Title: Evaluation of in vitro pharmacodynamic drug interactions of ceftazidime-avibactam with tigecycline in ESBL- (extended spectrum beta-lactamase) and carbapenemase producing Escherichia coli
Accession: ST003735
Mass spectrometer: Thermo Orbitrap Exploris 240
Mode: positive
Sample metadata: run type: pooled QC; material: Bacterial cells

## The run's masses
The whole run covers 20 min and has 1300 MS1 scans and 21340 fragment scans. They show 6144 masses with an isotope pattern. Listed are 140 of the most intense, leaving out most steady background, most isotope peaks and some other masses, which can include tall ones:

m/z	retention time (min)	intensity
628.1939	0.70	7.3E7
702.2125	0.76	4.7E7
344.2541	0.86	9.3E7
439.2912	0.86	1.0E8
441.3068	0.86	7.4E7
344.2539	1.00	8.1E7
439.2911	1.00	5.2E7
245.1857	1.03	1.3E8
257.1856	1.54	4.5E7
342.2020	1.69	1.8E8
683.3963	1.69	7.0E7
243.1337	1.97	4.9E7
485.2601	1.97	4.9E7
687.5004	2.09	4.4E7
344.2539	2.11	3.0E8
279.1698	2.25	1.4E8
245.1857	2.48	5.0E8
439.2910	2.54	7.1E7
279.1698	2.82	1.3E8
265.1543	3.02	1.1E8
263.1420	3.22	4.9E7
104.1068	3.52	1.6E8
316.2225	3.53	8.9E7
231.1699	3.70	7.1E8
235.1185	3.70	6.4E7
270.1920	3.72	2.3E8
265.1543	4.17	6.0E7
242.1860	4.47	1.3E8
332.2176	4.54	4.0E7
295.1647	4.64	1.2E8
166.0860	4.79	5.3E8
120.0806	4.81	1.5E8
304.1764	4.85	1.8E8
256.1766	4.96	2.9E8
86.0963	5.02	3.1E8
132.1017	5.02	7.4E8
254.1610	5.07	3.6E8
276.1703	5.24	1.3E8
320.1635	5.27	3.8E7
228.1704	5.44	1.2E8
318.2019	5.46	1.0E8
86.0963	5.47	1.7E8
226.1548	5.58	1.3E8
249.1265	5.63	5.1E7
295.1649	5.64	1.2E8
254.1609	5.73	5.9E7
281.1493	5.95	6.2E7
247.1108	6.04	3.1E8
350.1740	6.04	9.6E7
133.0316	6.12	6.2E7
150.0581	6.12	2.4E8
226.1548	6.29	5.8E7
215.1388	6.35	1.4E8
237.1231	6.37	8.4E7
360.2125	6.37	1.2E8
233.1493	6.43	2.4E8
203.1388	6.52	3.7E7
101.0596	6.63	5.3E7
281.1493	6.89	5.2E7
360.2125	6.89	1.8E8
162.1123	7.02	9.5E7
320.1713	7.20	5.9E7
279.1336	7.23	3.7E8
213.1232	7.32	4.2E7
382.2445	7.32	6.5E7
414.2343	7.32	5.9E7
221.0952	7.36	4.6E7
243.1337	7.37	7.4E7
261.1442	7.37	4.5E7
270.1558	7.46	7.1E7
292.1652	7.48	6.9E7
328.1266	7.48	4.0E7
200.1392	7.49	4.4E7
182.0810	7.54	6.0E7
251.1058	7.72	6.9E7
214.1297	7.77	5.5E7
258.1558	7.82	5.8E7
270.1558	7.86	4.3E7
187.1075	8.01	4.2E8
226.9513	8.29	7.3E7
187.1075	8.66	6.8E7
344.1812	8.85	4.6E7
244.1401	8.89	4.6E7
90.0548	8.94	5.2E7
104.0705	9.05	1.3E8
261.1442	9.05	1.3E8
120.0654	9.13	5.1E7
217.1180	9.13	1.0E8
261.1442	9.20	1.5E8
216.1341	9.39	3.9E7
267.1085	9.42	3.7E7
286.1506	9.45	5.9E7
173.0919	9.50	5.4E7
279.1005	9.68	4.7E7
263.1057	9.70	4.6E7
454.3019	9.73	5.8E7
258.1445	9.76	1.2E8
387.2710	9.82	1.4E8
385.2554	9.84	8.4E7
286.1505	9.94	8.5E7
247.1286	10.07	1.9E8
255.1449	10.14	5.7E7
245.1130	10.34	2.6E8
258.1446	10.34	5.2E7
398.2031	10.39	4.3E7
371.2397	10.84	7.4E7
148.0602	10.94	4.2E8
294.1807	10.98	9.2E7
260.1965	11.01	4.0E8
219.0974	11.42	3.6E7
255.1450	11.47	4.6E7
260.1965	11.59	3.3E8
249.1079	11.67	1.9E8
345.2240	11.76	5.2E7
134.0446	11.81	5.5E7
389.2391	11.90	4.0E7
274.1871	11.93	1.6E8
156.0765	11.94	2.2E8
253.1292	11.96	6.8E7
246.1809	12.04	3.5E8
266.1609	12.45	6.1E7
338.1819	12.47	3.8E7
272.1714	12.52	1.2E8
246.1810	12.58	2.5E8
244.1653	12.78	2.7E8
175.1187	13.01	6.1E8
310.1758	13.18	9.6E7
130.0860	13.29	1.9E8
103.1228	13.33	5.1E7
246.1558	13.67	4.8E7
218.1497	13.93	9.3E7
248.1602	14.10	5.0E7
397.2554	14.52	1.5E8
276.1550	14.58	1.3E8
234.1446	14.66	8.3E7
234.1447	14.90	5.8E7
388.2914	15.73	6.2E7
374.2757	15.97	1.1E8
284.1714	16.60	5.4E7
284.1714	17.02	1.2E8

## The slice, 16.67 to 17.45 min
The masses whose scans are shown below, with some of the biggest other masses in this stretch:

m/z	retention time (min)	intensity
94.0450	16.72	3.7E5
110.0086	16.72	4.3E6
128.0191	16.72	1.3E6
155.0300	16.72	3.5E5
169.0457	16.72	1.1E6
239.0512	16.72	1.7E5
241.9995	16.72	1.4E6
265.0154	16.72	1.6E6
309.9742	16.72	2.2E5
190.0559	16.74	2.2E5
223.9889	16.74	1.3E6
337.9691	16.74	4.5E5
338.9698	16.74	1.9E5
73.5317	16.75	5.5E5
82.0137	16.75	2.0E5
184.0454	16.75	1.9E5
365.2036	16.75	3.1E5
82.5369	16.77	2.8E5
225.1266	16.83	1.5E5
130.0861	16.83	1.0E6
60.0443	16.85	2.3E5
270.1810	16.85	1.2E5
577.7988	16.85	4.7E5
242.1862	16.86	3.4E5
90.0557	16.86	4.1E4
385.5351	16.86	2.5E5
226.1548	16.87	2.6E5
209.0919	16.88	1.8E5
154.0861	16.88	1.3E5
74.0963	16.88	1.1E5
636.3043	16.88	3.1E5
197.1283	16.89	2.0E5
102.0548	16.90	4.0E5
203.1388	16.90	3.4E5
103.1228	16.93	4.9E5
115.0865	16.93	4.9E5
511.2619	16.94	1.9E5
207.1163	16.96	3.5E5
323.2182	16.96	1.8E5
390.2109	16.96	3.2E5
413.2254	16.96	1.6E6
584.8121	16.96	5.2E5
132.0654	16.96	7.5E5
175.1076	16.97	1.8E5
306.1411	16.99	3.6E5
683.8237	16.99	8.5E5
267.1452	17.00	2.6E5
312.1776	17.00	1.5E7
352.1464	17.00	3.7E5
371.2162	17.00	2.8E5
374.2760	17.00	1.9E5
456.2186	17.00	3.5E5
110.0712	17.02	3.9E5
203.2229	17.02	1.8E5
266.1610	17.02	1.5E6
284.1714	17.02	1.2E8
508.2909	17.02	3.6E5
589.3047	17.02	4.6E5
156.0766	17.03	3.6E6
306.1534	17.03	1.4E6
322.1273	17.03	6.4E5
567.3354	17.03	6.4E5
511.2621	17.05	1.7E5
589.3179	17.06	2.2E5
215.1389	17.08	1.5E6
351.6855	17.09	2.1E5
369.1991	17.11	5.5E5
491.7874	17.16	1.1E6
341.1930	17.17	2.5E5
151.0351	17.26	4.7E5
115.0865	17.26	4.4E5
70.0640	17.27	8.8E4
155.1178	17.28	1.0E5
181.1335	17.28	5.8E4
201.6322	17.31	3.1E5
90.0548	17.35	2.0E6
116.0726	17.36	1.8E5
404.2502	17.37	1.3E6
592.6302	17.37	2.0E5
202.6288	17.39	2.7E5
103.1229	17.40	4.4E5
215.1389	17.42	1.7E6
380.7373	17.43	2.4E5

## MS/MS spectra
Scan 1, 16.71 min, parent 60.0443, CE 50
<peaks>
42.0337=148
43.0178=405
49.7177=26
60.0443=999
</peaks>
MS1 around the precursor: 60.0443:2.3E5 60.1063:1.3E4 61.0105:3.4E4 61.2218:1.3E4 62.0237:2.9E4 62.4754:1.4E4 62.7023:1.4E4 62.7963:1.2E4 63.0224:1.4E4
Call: [M+H]+ of C2H5NO; a weak lead is Acetamide, CC(N)=O or something close to it. Confidence 0.52. Class: Carboximidic acids and derivatives.
Peak formulas, by exact mass:
- 42.0337 C2H4N+ loss of H2O
- 43.0178 C2H3O+ loss of NH3
- 60.0443 precursor
Possible structures for C2H5NO [M+H]+ (probability):
- Acetamide, CC(N)=O (48%)
- something else (52%)

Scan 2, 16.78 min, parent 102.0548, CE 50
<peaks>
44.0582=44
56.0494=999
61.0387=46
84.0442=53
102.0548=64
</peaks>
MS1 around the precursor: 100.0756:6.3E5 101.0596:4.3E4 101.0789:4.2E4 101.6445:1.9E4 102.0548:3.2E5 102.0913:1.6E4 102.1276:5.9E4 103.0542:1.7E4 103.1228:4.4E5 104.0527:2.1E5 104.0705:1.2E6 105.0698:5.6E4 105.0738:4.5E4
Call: Composition C4H8NO2+; not identified further. Confidence 1.00. Class: Carboxylic acids and derivatives. May be an in-source fragment.
Peak formulas, by exact mass:
- 56.0494 C3H6N+ loss of CH2O2
- 84.0442 C4H6NO+ loss of H2O
- 102.0548 precursor

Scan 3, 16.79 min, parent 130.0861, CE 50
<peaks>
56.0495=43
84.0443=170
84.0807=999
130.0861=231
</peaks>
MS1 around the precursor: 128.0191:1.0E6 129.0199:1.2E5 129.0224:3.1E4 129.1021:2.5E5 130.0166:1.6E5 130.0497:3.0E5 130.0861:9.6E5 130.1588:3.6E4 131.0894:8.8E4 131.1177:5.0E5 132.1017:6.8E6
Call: C6H12NO2+; most likely C6H11NO2 as [M+H]+. No structure assigned. Confidence 0.98. Class: Carboxylic acids and derivatives.
Peak formulas, by exact mass:
- 56.0495 C3H6N+ loss of C3H6O2
- 84.0443 C4H6NO+ loss of C2H6O
- 84.0807 C5H10N+ loss of CH2O2
- 130.0861 precursor
Possible structures for C6H11NO2 [M+H]+ (probability):
- Pipecolic acid, O=C(O)C1CCCCN1 (35%)
- something else (65%)

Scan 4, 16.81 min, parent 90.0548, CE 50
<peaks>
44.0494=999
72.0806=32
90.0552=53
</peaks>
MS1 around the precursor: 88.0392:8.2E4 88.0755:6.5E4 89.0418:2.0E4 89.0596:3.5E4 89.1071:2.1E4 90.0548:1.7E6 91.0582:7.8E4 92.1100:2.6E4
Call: Tentatively Alanine, CC(N)C(=O)O (C3H7NO2, [M+H]+). Confidence 0.51. Class: Carboxylic acids and derivatives.
Peak formulas, by exact mass:
- 44.0494 C2H6N+ loss of CH2O2
- 90.0552 precursor
Possible structures for C3H7NO2 [M+H]+ (probability):
- Alanine, CC(N)C(=O)O (51%)
- Sarcosine, CNCC(=O)O (13%)
- something else (36%)

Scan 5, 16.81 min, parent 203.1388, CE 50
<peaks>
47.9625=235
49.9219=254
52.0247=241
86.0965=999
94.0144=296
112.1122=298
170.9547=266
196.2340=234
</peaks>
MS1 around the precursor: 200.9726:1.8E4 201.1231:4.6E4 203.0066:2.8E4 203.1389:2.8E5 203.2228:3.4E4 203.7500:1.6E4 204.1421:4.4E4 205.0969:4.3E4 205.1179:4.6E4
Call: Ion formula probably C9H19N2O3+. Some main peaks are unassigned, so the spectrum may be mixed.

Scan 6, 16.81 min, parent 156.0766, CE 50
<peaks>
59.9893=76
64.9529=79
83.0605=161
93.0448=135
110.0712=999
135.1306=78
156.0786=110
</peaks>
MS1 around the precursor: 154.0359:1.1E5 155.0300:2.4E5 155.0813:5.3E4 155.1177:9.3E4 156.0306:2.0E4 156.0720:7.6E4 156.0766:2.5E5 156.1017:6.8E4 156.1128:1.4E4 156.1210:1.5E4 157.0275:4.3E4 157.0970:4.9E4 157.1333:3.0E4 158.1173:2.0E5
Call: Composition C6H10N3O2+; not identified further. Confidence 1.00. Class: Carboxylic acids and derivatives. May be an in-source fragment.
Peak formulas, by exact mass:
- 83.0605 C4H7N2+ loss of C2H3NO2
- 93.0448 C5H5N2+ loss of CH5NO2
- 110.0712 C5H8N3+ loss of CH2O2

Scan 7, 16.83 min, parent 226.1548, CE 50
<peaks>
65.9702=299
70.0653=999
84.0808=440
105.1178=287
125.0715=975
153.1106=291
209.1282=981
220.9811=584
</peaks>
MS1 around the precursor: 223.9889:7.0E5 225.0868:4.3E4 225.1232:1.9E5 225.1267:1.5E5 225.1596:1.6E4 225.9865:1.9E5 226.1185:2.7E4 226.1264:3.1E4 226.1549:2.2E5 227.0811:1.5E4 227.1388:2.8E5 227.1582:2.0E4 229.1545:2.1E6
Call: C11H20N3O2+; most likely C11H19N3O2 as [M+H]+. No structure assigned. Confidence 0.78. Class: Carboxylic acids and derivatives. The spectrum may be mixed.
Peak formulas, by exact mass:
- 70.0653 C4H8N+
- 84.0808 C5H10N+
- 125.0715 C6H9N2O+
- 209.1282 C11H17N2O2+ loss of NH3

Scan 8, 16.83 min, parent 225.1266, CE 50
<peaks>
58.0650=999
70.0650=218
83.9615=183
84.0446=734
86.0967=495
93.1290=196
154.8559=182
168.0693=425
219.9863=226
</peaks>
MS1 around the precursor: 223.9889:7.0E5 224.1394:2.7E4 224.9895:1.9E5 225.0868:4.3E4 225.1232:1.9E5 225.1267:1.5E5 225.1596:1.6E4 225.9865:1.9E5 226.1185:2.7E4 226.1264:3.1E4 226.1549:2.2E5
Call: Composition C8H21N2O3S+; not identified further. Confidence 1.00. Class: Organic sulfonic acids and derivatives.
Peak formulas, by exact mass:
- 58.0650 C3H8N+
- 70.0650 C4H8N+
- 84.0446 C4H6NO+
- 86.0967 C5H12N+
- 168.0693 C5H14NO3S+ loss of C3H7N

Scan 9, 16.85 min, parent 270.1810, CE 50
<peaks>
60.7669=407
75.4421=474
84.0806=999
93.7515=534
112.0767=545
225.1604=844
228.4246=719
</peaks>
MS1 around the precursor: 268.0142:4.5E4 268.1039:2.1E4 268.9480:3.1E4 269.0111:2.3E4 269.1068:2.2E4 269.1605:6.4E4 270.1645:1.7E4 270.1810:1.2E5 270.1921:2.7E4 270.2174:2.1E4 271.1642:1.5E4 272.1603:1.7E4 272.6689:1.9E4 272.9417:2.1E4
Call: Composition C13H24N3O3+; not identified further. This scan alone may not settle the call.

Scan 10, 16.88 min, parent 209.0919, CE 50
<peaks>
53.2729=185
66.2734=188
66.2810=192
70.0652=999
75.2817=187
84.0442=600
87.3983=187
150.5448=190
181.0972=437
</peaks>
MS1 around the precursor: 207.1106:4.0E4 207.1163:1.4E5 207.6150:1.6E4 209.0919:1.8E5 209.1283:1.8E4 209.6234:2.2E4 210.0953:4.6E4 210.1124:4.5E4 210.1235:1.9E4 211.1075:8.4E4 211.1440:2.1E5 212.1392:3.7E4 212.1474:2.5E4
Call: Composition C10H13N2O3+; not identified further. Confidence 1.00. Class: Carboxylic acids and derivatives.
Peak formulas, by exact mass:
- 70.0652 C4H8N+
- 84.0442 C4H6NO+
- 181.0972 C9H13N2O2+ loss of CO
Possible structures (probability):
- 1,7-diazatricyclo[7.3.0.03,7]dodecane-2,6,8-trione, O=C1C2CCC(=O)N2C(=O)C2CCCN12 as [M+H]+ (21%)
- Cyclo(Pro-Glu), O=C(O)CCC1NC(=O)C2CCCN2C1=O as [M+H-H2O]+ (10%)
- PyroGlu-Pro, O=C1CCC(C(=O)N2CCCC2C(=O)O)N1 as [M+H-H2O]+ (6%)
- something else (63%)

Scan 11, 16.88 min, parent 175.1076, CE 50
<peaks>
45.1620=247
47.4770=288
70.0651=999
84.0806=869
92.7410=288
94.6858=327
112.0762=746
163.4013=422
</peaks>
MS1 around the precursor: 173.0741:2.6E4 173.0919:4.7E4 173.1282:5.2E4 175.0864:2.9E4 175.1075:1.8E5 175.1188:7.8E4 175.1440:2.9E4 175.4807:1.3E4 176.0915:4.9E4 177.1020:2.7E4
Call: Composition C7H15N2O3+; not identified further. Confidence 0.99. Class: Carboxylic acids and derivatives.
Peak formulas, by exact mass:
- 70.0651 C4H8N+
- 84.0806 C5H10N+ loss of C2H5NO3
- 112.0762 C6H10NO+ loss of CH5NO2
Possible structures for C7H14N2O3 [M+H]+ (probability):
- N-epsilon-Formyl-L-lysine, NC(CCCCNC=O)C(=O)O (20%)
- something else (80%)

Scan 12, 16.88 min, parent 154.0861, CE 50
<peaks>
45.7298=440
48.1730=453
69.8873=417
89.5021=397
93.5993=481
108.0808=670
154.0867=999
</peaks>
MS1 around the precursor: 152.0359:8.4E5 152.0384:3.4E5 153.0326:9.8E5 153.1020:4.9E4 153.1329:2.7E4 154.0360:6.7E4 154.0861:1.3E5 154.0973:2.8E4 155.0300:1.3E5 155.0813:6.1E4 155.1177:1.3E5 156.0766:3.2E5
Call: Composition C8H12NO2+; not identified further. This scan alone may not settle the call. Some main peaks are unassigned, so the spectrum may be mixed.

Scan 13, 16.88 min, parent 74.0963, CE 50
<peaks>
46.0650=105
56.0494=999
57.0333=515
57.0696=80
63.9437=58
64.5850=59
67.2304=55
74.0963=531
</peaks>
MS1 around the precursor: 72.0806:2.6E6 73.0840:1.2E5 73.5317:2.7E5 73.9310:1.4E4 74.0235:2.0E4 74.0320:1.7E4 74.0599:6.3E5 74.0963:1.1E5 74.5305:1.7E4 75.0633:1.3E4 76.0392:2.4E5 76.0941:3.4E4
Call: C4H12N+; most likely C4H11N as [M+H]+. No structure assigned. The spectrum may be mixed.

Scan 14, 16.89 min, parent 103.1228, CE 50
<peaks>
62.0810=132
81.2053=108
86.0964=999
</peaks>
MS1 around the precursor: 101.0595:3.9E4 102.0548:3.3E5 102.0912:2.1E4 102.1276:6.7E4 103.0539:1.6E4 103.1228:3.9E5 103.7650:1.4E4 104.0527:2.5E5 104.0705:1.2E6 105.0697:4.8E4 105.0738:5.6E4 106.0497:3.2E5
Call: C5H15N2+; most likely C5H14N2 as [M+H]+. No structure assigned. Confidence 0.82. Class: Organonitrogen compounds.
Peak formulas, by exact mass:
- 86.0964 C5H12N+ loss of NH3
Possible structures for C5H14N2 [M+H]+ (probability):
- Cadaverine, NCCCCCN (8%)
- Dimethylaminopropylamine, CN(C)CCCN (5%)
- N-Isopropylethylenediamine, CC(C)NCCN (4%)
- N'-methyl-N'-propan-2-ylmethanediamine, CC(C)N(C)CN (3%)
- something else (80%)

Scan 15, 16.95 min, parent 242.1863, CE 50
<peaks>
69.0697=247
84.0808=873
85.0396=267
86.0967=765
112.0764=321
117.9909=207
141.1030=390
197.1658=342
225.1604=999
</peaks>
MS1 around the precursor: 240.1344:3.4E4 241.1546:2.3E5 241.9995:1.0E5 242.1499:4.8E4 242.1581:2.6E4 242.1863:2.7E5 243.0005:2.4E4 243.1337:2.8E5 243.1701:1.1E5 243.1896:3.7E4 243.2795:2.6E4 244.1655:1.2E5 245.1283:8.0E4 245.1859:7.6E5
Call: C12H24N3O2+; most likely C12H23N3O2 as [M+H]+. No structure assigned. Confidence 0.74.
Peak formulas, by exact mass:
- 69.0697 C5H9+
- 84.0808 C5H10N+
- 85.0396 C3H5N2O+
- 86.0967 C5H12N+
- 112.0764 C6H10NO+
- 141.1030 C7H13N2O+
- 225.1604 C12H21N2O2+ loss of NH3
Possible structures for C12H23N3O2 [M+H]+ (probability):
- 3-(4-aminobutyl)-6-(2-methylpropyl)piperazine-2,5-dione, CC(C)CC1NC(=O)C(CCCCN)NC1=O (34%)
- 3-(4-aminobutyl)-6-[(2S)-butan-2-yl]piperazine-2,5-dione, CCC(C)C1NC(=O)C(CCCCN)NC1=O (in silico) (12%)
- something else (54%)

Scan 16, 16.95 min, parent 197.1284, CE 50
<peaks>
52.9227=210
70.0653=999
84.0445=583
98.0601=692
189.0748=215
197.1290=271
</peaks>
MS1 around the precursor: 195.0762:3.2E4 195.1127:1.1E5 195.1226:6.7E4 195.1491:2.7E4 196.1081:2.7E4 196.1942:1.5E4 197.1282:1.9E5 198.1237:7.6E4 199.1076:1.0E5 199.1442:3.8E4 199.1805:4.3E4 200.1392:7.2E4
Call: C10H17N2O2+; most likely C10H16N2O2 as [M+H]+. No structure assigned. Confidence 0.80.
Peak formulas, by exact mass:
- 70.0653 C4H8N+
- 84.0445 C4H6NO+
- 98.0601 C5H8NO+ loss of C5H9NO
- 197.1290 precursor

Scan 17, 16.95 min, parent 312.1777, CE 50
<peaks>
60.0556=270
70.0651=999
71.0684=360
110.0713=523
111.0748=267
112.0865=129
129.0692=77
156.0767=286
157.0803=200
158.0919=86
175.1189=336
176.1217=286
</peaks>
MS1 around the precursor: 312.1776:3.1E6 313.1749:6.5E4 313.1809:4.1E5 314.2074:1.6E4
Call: C12H22N7O3+; most likely C12H21N7O3 as [M+H]+. No structure assigned. Confidence 0.84. Class: Carboxylic acids and derivatives.
Peak formulas, by exact mass:
- 70.0651 C4H8N+
- 110.0713 C5H8N3+
- 112.0865 C5H10N3+
- 156.0767 C6H10N3O2+
- 158.0919 C6H12N3O2+
- 175.1189 C6H15N4O2+

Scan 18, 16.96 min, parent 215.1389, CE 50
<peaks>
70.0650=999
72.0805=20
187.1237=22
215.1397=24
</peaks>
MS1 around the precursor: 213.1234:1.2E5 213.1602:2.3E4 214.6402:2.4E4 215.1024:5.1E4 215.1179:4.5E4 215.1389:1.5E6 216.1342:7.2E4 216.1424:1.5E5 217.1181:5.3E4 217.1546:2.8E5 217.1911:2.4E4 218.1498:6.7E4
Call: [M+H]+ of C10H18N2O3; probably H-Pro-Val-OH, CC(C)C(NC(=O)C1CCCN1)C(=O)O or a near isomer. Confidence 0.77. Class: Carboxylic acids and derivatives.
Peak formulas, by exact mass:
- 70.0650 C4H8N+
- 215.1397 precursor

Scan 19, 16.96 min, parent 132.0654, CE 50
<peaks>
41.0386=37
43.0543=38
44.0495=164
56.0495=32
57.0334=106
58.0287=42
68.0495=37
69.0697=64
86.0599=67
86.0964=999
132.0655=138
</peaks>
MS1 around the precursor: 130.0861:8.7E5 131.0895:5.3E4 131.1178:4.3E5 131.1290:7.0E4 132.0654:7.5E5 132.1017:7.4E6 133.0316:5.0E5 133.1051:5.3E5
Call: Composition C5H10NO3+; not identified further. Some main peaks are unassigned, so the spectrum may be mixed. The spectrum may be mixed.

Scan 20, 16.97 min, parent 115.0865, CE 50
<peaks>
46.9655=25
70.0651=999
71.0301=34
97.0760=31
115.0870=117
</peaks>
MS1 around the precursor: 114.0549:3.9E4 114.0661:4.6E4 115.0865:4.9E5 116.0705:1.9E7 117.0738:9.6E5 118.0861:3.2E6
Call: Composition C5H11N2O+; not identified further. Confidence 1.00. Class: Carboxylic acids and derivatives.
Peak formulas, by exact mass:
- 70.0651 C4H8N+ loss of CH3NO
- 115.0870 precursor

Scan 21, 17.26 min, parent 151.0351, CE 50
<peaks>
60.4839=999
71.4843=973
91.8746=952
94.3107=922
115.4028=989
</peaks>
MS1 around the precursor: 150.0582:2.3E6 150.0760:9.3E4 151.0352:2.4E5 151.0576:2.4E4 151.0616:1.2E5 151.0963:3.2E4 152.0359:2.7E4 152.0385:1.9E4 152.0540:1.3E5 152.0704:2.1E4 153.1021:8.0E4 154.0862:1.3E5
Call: Reads as magnesium adduct ion (MgC5H7N2O2+). This scan alone may not settle the call. Confidence 0.77.

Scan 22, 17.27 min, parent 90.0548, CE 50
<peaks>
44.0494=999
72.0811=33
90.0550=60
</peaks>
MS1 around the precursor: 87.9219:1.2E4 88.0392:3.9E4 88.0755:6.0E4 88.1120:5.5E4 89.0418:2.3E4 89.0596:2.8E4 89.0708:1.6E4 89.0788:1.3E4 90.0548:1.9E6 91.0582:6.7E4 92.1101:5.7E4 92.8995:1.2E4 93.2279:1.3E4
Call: C3H8NO2+; most likely C3H7NO2 as [M+H]+. No structure assigned. Confidence 0.76.
Peak formulas, by exact mass:
- 44.0494 C2H6N+ loss of CH2O2
- 90.0550 precursor
Possible structures for C3H7NO2 [M+H]+ (probability):
- Alanine, CC(N)C(=O)O (34%)
- Sarcosine, CNCC(=O)O (3%)
- something else (63%)

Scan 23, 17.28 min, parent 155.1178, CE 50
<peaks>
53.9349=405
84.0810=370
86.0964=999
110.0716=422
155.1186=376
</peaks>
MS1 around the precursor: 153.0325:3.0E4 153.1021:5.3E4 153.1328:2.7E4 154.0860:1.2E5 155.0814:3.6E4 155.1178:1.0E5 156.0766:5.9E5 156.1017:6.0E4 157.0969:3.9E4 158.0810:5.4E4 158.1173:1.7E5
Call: C8H15N2O+; most likely C8H14N2O as [M+H]+. No structure assigned. Confidence 0.76.
Peak formulas, by exact mass:
- 84.0810 C5H10N+ loss of C3H5NO
- 86.0964 C5H12N+ loss of C3H3NO
- 155.1186 precursor
Possible structures (probability):
- C[N+]12CCCC1C(=O)NCC2 as [M]+ (7%)
- 2-amino-1-piperidin-1-ylprop-2-en-1-one, C=C(N)C(=O)N1CCCCC1 as [M+H]+ (3%)
- something else (90%)

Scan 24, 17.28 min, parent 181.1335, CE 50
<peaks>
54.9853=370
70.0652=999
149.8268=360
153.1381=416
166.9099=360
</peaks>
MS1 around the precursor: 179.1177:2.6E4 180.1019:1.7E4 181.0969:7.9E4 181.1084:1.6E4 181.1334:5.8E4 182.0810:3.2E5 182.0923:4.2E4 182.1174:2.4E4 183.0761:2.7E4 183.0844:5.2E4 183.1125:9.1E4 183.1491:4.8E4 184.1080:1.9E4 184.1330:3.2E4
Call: C10H17N2O+; most likely C10H16N2O as [M+H]+. No structure assigned. Confidence 0.74. The spectrum may be mixed.
Peak formulas, by exact mass:
- 70.0652 C4H8N+
- 153.1381 C9H17N2+ loss of CO
Possible structures for C10H16N2O [M+H]+ (probability):
- 2-(3,4-dihydro-2H-pyrrol-4-yl)piperidine-1-carbaldehyde, O=CN1CCCCC1C1C=NCC1 (8%)
- Smipine, O=CN1CCCCC1C1=NCCC1 (8%)
- something else (84%)

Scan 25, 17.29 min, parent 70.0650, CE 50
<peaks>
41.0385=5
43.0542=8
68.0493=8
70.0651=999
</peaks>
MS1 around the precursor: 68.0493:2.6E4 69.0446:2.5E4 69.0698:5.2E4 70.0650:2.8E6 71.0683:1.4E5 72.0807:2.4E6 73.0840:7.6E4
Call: Composition C4H8N+; not identified further. Confidence 0.99.
Peak formulas, by exact mass:
- 41.0385 C3H5+ loss of CH3N
- 43.0542 C3H7+ loss of HCN
- 70.0651 precursor

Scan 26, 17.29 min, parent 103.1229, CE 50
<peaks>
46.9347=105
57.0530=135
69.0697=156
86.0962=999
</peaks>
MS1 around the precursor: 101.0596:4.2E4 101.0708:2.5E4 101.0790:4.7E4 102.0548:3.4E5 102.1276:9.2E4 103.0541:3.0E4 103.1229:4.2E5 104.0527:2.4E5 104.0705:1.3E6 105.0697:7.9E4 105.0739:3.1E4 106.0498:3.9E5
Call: Likely Cadaverine, NCCCCCN (C5H14N2, [M+H]+). Confidence 0.84. Class: Organonitrogen compounds.
Peak formulas, by exact mass:
- 86.0962 C5H12N+ loss of NH3
Possible structures for C5H14N2 [M+H]+ (probability):
- Cadaverine, NCCCCCN (84%)
- something else (16%)

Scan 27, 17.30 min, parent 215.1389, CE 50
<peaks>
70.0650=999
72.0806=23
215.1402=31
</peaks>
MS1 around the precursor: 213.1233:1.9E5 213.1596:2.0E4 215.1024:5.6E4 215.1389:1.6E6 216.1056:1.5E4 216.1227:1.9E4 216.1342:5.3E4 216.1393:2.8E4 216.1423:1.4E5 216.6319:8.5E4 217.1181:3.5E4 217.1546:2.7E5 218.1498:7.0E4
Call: [M+H]+ of C10H18N2O3; probably H-Pro-Val-OH, CC(C)C(NC(=O)C1CCCN1)C(=O)O or a near isomer. Confidence 0.78. Class: Carboxylic acids and derivatives.
Peak formulas, by exact mass:
- 70.0650 C4H8N+
- 215.1402 precursor

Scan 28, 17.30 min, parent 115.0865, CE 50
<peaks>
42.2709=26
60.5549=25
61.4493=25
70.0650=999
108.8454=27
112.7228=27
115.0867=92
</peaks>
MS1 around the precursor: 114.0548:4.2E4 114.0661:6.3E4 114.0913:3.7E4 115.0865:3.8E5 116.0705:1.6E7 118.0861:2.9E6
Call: C5H11N2O+; most likely C5H10N2O as [M+H]+. No structure assigned. Confidence 0.78. Class: Carboxylic acids and derivatives. This scan alone may not settle the call.
Peak formulas, by exact mass:
- 70.0650 C4H8N+ loss of CH3NO
- 115.0867 precursor
Possible structures for C5H10N2O [M+H]+ (probability):
- prolinamide, NC(=O)C1CCCN1 (29%)
- something else (71%)

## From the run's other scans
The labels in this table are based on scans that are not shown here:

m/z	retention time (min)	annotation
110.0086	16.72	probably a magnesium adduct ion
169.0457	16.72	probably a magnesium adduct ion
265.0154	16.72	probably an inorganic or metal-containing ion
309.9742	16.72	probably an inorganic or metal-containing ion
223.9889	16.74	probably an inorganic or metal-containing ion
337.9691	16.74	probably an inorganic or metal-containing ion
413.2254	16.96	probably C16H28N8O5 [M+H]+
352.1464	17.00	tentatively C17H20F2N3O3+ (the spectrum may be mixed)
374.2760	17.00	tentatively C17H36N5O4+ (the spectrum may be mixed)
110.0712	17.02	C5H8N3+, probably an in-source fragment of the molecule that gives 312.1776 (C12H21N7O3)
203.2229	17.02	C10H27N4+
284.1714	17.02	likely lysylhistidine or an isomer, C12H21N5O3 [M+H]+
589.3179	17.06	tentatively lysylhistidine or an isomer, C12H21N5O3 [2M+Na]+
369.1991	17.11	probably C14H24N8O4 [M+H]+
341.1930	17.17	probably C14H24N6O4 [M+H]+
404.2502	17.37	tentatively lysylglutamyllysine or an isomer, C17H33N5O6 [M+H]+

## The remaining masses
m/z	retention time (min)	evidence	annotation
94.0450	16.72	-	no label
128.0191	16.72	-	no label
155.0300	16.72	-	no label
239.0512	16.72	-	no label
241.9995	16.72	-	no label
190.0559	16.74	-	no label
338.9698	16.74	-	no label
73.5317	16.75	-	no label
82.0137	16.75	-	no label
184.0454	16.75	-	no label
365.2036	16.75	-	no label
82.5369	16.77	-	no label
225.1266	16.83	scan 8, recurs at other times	C8H21N2O3S+ (perhaps background, or a peak's tail)
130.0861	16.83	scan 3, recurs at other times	probably C6H11NO2 [M+H]+ (perhaps background, or a peak's tail)
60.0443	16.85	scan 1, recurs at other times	tentatively Acetamide or an isomer, C2H5NO [M+H]+ (perhaps background, or a peak's tail)
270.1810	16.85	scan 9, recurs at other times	probably C13H24N3O3+ (perhaps background, or a peak's tail)
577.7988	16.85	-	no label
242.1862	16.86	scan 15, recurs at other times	probably C12H23N3O2 [M+H]+ (perhaps background, or a peak's tail)
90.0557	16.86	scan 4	tentatively Alanine, C3H7NO2 [M+H]+
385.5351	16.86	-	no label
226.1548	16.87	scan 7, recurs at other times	probably C11H19N3O2 [M+H]+ (the spectrum may be mixed) (perhaps background, or a peak's tail)
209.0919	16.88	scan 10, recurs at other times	C10H13N2O3+ (perhaps background, or a peak's tail)
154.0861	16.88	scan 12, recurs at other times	probably C8H12NO2+ (the spectrum may be mixed) (perhaps background, or a peak's tail)
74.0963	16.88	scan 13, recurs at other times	probably C4H11N [M+H]+ (the spectrum may be mixed) (perhaps background, or a peak's tail)
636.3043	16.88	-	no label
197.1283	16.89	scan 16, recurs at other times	probably C10H16N2O2 [M+H]+ (perhaps background, or a peak's tail)
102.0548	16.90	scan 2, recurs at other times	C4H8NO2+ (perhaps background, or a peak's tail)
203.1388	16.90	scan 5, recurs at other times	tentatively C9H19N2O3+ (the spectrum may be mixed) (perhaps background, or a peak's tail)
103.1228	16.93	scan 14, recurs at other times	probably C5H14N2 [M+H]+ (perhaps background, or a peak's tail)
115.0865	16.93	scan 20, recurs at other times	C5H11N2O+ (perhaps background, or a peak's tail)
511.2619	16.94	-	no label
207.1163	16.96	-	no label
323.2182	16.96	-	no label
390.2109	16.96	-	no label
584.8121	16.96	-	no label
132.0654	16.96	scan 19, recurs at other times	probably C5H10NO3+ (the spectrum may be mixed) (perhaps background, or a peak's tail)
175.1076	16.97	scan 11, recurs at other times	C7H15N2O3+ (perhaps background, or a peak's tail)
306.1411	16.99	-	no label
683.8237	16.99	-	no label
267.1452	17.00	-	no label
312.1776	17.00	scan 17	probably C12H21N7O3 [M+H]+
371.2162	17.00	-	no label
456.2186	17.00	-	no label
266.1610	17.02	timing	probably [M+H-H2O]+ of the molecule that gives 284.1714 (likely lysylhistidine or an isomer)
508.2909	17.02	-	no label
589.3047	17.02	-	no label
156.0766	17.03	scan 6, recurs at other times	C6H10N3O2+ (perhaps background, or a peak's tail)
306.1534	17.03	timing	probably [M+Na]+ of the molecule that gives 284.1714 (likely lysylhistidine or an isomer)
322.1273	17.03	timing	probably [M+K]+ of the molecule that gives 284.1714 (likely lysylhistidine or an isomer)
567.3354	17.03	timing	probably [2M+H]+ of the molecule that gives 589.3179 (tentatively lysylhistidine or an isomer)
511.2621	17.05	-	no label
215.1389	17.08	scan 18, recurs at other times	likely H-Pro-Val-OH or an isomer, C10H18N2O3 [M+H]+ (perhaps background, or a peak's tail)
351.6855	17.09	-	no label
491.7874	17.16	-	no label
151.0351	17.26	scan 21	probably a magnesium adduct ion
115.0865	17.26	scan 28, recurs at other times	probably C5H10N2O [M+H]+ (perhaps background, or a peak's tail)
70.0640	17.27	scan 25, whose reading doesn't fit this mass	no label
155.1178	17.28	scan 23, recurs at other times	probably C8H14N2O [M+H]+ (perhaps background, or a peak's tail)
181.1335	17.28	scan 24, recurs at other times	probably C10H16N2O [M+H]+ (the spectrum may be mixed) (perhaps background, or a peak's tail)
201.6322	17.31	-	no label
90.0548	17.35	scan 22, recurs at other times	probably C3H7NO2 [M+H]+ (perhaps background, or a peak's tail)
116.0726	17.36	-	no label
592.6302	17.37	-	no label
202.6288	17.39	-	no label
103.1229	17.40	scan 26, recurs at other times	likely Cadaverine, C5H14N2 [M+H]+ (perhaps background, or a peak's tail)
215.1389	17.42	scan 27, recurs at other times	likely H-Pro-Val-OH or an isomer, C10H18N2O3 [M+H]+ (perhaps background, or a peak's tail)
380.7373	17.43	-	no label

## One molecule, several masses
- At 17.00 min, 2 masses probably come from one molecule, C12H21N7O3: 312.1776 [M+H]+ and 110.0712 fragment.
- At 17.02 min, 4 masses probably come from one molecule, likely lysylhistidine or an isomer (C12H21N5O3): 284.1714 [M+H]+, 306.1534 [M+Na]+, 322.1273 [M+K]+ and 266.1610 [M+H-H2O]+.
- At 17.06 min, 2 masses probably come from one molecule, tentatively lysylhistidine or an isomer (C12H21N5O3): 589.3179 [2M+Na]+ and 567.3354 [2M+H]+.